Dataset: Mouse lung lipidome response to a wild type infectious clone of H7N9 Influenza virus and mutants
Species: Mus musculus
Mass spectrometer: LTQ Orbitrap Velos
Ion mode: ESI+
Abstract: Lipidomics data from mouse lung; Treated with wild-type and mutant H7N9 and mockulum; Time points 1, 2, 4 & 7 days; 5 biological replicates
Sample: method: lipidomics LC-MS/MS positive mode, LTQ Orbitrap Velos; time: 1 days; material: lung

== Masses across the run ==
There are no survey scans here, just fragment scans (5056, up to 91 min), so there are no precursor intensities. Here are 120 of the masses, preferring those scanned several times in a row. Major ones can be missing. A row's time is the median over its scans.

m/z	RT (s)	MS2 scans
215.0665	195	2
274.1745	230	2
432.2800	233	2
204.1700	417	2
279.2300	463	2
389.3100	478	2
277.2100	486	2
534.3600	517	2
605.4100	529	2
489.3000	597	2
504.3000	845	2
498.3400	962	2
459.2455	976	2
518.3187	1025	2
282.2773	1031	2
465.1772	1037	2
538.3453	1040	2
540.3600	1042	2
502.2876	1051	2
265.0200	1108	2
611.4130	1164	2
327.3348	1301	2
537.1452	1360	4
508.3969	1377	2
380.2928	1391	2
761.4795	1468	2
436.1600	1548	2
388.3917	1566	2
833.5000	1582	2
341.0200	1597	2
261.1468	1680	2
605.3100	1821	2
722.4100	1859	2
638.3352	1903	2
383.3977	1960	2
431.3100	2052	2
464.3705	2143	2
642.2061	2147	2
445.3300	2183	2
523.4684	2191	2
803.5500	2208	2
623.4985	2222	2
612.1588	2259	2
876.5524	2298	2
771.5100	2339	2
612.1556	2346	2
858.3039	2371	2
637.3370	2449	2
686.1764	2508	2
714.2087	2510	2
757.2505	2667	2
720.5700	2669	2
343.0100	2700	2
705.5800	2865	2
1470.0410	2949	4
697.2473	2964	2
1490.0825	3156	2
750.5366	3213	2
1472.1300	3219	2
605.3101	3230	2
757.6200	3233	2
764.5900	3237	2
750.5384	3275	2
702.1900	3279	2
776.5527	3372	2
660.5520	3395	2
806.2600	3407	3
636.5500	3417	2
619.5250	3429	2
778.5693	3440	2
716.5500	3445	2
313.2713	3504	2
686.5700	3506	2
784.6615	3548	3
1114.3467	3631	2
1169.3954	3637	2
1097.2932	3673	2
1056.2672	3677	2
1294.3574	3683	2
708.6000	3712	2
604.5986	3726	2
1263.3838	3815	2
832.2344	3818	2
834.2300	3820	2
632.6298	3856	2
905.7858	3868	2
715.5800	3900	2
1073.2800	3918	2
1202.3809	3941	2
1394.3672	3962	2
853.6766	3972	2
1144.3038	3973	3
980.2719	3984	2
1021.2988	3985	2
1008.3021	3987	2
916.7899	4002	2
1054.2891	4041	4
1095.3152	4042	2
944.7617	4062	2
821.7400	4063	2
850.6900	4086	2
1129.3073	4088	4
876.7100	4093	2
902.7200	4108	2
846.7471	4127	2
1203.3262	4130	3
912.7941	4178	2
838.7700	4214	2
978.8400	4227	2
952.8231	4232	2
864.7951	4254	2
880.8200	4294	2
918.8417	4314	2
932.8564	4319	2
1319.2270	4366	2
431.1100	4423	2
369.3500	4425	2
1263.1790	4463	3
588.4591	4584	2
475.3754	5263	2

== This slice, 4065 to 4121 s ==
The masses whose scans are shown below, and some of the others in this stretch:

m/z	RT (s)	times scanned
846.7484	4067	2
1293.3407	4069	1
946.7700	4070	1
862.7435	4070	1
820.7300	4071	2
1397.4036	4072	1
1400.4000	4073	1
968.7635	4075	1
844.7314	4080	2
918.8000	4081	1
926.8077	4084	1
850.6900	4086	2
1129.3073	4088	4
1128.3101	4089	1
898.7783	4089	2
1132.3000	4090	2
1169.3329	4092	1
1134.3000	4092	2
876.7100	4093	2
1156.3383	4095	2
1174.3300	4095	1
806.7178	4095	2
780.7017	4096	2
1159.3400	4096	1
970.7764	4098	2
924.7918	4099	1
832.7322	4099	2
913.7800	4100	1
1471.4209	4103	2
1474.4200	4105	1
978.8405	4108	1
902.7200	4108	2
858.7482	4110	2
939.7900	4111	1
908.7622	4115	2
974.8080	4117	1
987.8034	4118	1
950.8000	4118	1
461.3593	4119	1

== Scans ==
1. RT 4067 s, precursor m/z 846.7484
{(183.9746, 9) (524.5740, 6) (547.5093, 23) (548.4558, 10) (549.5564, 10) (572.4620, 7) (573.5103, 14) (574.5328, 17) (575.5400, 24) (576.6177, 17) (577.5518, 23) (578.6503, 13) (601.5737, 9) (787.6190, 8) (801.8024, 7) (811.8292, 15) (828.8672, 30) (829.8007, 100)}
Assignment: Ion formula probably C53H100NO6+.

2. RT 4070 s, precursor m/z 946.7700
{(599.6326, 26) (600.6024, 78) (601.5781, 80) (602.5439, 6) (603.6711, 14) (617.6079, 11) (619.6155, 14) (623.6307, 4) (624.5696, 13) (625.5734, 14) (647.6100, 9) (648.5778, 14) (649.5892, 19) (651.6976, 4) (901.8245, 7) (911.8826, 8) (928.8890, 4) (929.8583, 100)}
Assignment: Ion formula probably C61H102NO6+. What was isolated is the M+2 isotope of that ion. (p = 0.61)

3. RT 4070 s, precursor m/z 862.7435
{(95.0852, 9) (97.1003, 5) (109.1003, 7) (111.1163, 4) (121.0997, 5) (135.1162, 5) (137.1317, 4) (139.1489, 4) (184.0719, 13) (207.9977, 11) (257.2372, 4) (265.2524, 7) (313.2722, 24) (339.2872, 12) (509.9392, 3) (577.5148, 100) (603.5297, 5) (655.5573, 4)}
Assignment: Ion formula probably C53H100NO7+.
Fragment ions:
  m/z 603.5297 C39H71O4+
  m/z 577.5148 C37H69O4+
  m/z 339.2872 C21H39O3+
  m/z 313.2722 C19H37O3+
  m/z 265.2524 C18H33O+
  m/z 137.1317 C10H17+
  m/z 135.1162 C10H15+
  m/z 121.0997 C9H13+
  m/z 109.1003 C8H13+
  m/z 97.1003 C7H13+
  m/z 95.0852 C7H11+

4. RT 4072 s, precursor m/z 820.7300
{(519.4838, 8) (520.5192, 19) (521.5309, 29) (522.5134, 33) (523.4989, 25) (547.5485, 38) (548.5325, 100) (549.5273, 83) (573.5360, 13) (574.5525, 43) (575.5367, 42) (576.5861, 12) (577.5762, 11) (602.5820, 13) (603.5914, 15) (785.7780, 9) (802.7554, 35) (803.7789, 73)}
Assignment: Ion formula probably C51H98NO6+. A better scan would help confirm this.

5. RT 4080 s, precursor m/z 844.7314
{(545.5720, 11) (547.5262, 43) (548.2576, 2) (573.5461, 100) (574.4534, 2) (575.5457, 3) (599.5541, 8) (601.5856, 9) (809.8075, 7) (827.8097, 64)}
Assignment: The ion is C53H98NO6+. A better scan would help confirm this.

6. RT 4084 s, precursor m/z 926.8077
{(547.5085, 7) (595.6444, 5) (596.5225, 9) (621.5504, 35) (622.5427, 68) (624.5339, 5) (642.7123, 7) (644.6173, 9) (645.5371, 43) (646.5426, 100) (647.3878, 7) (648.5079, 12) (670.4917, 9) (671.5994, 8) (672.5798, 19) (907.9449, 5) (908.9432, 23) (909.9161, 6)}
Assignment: The ion is C59H108NO6+. A better scan would help confirm this.

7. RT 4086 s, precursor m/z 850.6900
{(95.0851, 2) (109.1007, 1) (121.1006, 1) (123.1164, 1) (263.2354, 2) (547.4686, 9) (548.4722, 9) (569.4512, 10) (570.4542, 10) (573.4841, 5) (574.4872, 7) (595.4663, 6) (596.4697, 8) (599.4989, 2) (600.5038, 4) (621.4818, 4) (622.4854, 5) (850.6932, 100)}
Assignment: Ion formula probably C53H94NaO6+. What was isolated is the M+1 isotope of that ion. (p = 0.74)

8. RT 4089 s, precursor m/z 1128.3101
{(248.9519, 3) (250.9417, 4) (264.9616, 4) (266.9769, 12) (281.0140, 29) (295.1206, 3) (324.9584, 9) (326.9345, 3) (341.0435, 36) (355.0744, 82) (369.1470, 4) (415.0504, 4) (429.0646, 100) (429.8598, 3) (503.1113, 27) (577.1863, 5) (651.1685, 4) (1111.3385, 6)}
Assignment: Reads as siloxane background ion. A better scan would help confirm this. (p = 0.93)

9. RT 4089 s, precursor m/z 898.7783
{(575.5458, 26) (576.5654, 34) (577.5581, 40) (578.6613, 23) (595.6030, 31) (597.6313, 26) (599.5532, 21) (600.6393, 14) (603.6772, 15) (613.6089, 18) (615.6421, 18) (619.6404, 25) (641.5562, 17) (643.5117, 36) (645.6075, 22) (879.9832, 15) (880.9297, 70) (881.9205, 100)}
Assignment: Ion formula probably C57H104NO6+.

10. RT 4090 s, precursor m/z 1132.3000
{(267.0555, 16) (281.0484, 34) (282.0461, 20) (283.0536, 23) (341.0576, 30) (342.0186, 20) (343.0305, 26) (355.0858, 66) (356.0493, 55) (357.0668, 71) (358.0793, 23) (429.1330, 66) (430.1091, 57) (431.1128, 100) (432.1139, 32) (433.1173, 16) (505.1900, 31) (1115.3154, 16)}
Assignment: Reads as siloxane background ion. A better scan would help confirm this. (p = 0.93)

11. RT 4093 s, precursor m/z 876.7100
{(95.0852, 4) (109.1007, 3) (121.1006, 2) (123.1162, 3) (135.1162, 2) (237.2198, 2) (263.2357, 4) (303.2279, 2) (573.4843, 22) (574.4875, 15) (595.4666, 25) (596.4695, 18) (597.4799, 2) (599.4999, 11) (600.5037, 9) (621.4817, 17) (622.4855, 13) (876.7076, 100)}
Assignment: Ion formula probably C55H96NaO6+.

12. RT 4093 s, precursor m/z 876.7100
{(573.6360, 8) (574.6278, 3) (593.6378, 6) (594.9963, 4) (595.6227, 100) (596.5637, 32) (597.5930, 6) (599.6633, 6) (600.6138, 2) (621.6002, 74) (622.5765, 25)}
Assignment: Ion formula probably C55H96NaO6+. What was isolated is the M+1 isotope of that ion.

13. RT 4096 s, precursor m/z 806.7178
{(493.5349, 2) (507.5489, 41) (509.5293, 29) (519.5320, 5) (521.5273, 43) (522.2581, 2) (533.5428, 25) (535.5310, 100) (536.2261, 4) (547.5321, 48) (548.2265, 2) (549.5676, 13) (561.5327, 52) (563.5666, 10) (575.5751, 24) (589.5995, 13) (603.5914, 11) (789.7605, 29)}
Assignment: Ion formula probably C50H96NO6+. (p = 0.76).
Fragment ions:
  m/z 575.5751 C39H75O2+
  m/z 521.5273 C35H69O2+
  m/z 507.5489 C35H71O+

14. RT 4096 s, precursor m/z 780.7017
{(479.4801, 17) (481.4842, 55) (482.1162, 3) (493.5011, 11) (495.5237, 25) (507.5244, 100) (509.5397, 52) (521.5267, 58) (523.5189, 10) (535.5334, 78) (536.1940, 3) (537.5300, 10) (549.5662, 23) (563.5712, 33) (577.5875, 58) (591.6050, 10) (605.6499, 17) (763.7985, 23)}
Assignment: The ion is C48H94NO6+. A better scan would help confirm this.

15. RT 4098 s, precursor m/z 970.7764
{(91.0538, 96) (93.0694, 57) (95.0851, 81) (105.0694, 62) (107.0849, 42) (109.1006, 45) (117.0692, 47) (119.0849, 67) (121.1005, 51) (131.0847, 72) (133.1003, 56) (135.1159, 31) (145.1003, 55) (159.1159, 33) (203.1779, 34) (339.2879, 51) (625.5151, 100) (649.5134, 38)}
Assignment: The ion is C63H104NO6+. (p = 1.00).
Fragment ions:
  m/z 649.5134 C43H69O4+
  m/z 625.5151 C41H69O4+
  m/z 339.2879 C21H39O3+
  m/z 203.1779 C15H23+
  m/z 159.1159 C12H15+
  m/z 145.1003 C11H13+
  m/z 135.1159 C10H15+
  m/z 133.1003 C10H13+
  m/z 131.0847 C10H11+
  m/z 121.1005 C9H13+
  m/z 119.0849 C9H11+
  m/z 117.0692 C9H9+
  m/z 109.1006 C8H13+
  m/z 107.0849 C8H11+
  m/z 105.0694 C8H9+
  m/z 95.0851 C7H11+
  m/z 93.0694 C7H9+
  m/z 91.0538 C7H7+

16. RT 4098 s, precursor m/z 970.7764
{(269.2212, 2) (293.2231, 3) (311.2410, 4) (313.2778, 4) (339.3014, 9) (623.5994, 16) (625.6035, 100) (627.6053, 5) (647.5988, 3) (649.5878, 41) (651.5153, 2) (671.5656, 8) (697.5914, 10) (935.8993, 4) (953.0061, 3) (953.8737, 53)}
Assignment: Ion formula probably C63H104NO6+.

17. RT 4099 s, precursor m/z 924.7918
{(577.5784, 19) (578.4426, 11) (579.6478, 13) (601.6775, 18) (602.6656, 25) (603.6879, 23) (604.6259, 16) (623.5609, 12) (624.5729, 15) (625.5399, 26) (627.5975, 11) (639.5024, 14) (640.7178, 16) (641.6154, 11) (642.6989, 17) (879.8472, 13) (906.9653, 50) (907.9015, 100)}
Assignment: Ion formula probably C59H106NO6+. A better scan would help confirm this.

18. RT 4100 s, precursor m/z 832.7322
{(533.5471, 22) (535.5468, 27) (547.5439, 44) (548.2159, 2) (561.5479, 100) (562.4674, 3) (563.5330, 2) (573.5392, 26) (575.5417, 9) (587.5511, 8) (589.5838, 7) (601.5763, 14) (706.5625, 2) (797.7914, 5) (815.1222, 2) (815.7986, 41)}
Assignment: Ion formula probably C52H98NO6+. A better scan would help confirm this.

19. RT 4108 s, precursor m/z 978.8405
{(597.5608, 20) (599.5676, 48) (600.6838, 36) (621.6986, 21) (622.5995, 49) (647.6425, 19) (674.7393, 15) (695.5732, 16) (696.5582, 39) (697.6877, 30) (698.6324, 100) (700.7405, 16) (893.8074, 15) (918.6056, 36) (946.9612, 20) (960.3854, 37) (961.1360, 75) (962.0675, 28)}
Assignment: The ion is C63H112NO6+.

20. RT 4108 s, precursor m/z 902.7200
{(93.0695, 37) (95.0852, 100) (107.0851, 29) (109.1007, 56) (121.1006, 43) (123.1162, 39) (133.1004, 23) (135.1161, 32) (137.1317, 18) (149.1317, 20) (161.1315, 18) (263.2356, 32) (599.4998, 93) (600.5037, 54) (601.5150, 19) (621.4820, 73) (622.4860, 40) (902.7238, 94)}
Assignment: Ion formula probably C58H96NO6+. A better scan would help confirm this. (p = 0.70).
Fragment ions:
  m/z 902.7238 precursor
  m/z 621.4820 C41H65O4+
  m/z 601.5150 C39H69O4+
  m/z 599.4998 C39H67O4+
  m/z 263.2356 C18H31O+
  m/z 161.1315 C12H17+
  m/z 149.1317 C11H17+
  m/z 137.1317 C10H17+
  m/z 135.1161 C10H15+
  m/z 133.1004 C10H13+
  m/z 123.1162 C9H15+
  m/z 121.1006 C9H13+
  m/z 109.1007 C8H13+
  m/z 107.0851 C8H11+
  m/z 95.0852 C7H11+
  m/z 93.0695 C7H9+

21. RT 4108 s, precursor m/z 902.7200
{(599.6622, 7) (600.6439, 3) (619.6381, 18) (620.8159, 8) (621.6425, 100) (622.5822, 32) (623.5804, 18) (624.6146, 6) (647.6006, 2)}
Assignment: Ion formula probably C58H96NO6+. A better scan would help confirm this.

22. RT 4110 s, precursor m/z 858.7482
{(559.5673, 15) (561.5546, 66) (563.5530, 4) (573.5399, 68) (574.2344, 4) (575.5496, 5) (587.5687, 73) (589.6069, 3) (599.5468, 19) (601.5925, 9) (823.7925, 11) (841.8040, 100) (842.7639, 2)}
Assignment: Ion formula probably C54H100NO6+. Much of the strong signal is not assigned to this ion.

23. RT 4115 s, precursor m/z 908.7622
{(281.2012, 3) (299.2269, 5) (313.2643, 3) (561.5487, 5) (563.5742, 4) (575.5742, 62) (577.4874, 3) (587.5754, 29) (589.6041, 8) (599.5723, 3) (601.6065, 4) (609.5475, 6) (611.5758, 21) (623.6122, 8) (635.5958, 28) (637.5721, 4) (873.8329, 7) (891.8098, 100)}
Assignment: Ion formula probably C58H102NO6+. (p = 0.82).
Fragment ions:
  m/z 635.5958 C41H79O4+
  m/z 623.6122 C44H79O+
  m/z 611.5758 C42H75O2+
  m/z 587.5754 C40H75O2+
  m/z 575.5742 C39H75O2+

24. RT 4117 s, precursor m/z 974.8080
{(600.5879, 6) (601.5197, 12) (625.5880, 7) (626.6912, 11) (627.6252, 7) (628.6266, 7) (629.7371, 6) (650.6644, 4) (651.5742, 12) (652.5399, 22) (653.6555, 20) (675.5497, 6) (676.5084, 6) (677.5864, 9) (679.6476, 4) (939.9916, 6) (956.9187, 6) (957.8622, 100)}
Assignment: Ion formula probably C63H108NO6+. Much of the strong signal is not assigned to this ion.

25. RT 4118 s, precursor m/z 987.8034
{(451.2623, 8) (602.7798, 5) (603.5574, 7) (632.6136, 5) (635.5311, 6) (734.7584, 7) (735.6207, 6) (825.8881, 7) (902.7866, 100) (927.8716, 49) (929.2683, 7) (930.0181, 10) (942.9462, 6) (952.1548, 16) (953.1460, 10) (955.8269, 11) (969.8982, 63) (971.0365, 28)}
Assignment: Ion formula probably C56H112N2O9P+.

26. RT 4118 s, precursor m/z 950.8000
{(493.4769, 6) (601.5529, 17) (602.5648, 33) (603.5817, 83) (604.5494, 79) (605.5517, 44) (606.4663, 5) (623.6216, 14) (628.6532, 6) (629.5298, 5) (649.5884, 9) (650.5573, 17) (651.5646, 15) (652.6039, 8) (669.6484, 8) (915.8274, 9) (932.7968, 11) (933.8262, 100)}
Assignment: Ion formula probably C61H106NO6+. What was isolated is the M+2 isotope of that ion. (p = 0.60)

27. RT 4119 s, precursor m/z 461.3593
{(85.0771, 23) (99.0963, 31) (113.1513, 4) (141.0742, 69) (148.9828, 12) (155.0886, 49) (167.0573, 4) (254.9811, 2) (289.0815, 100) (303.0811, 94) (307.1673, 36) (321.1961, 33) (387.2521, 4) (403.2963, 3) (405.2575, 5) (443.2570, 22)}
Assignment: The ion is C29H49O4+. A better scan would help confirm this. Much of the strong signal is not assigned to this ion.

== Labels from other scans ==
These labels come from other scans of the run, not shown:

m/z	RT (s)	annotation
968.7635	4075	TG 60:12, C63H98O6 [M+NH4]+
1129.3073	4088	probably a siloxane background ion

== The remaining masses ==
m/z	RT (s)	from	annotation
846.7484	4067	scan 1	tentatively C53H100NO6+
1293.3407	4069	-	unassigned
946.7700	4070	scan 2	perhaps an isotope peak of C61H102NO6+
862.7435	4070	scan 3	tentatively C53H100NO7+
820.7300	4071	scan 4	tentatively C51H98NO6+
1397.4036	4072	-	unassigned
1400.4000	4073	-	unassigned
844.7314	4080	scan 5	probably C53H98NO6+
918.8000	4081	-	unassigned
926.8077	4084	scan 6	probably C59H108NO6+
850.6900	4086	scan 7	perhaps an isotope peak of C53H94NaO6+
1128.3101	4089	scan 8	probably a siloxane background ion
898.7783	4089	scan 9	tentatively C57H104NO6+
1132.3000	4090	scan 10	probably a siloxane background ion
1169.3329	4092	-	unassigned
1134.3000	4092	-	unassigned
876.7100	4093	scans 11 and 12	perhaps an isotope peak of C55H96NaO6+
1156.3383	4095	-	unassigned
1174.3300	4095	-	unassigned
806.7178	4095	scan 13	tentatively C50H96NO6+
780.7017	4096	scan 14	probably C48H94NO6+
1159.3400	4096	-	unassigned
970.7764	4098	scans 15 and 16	C63H104NO6+
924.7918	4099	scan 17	tentatively C59H106NO6+
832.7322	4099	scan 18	tentatively C52H98NO6+
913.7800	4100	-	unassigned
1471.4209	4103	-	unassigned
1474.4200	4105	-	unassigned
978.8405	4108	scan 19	probably C63H112NO6+
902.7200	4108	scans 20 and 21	tentatively C58H96NO6+
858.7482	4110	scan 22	tentatively C54H100NO6+ (the spectrum may be mixed)
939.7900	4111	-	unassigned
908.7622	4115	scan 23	tentatively C58H102NO6+
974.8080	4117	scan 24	tentatively C63H108NO6+ (the spectrum may be mixed)
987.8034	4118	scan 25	tentatively C56H112N2O9P+
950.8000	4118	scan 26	perhaps an isotope peak of C61H106NO6+
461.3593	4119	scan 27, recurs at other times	probably C29H49O4+ (the spectrum may be mixed) (perhaps background, or a peak's tail)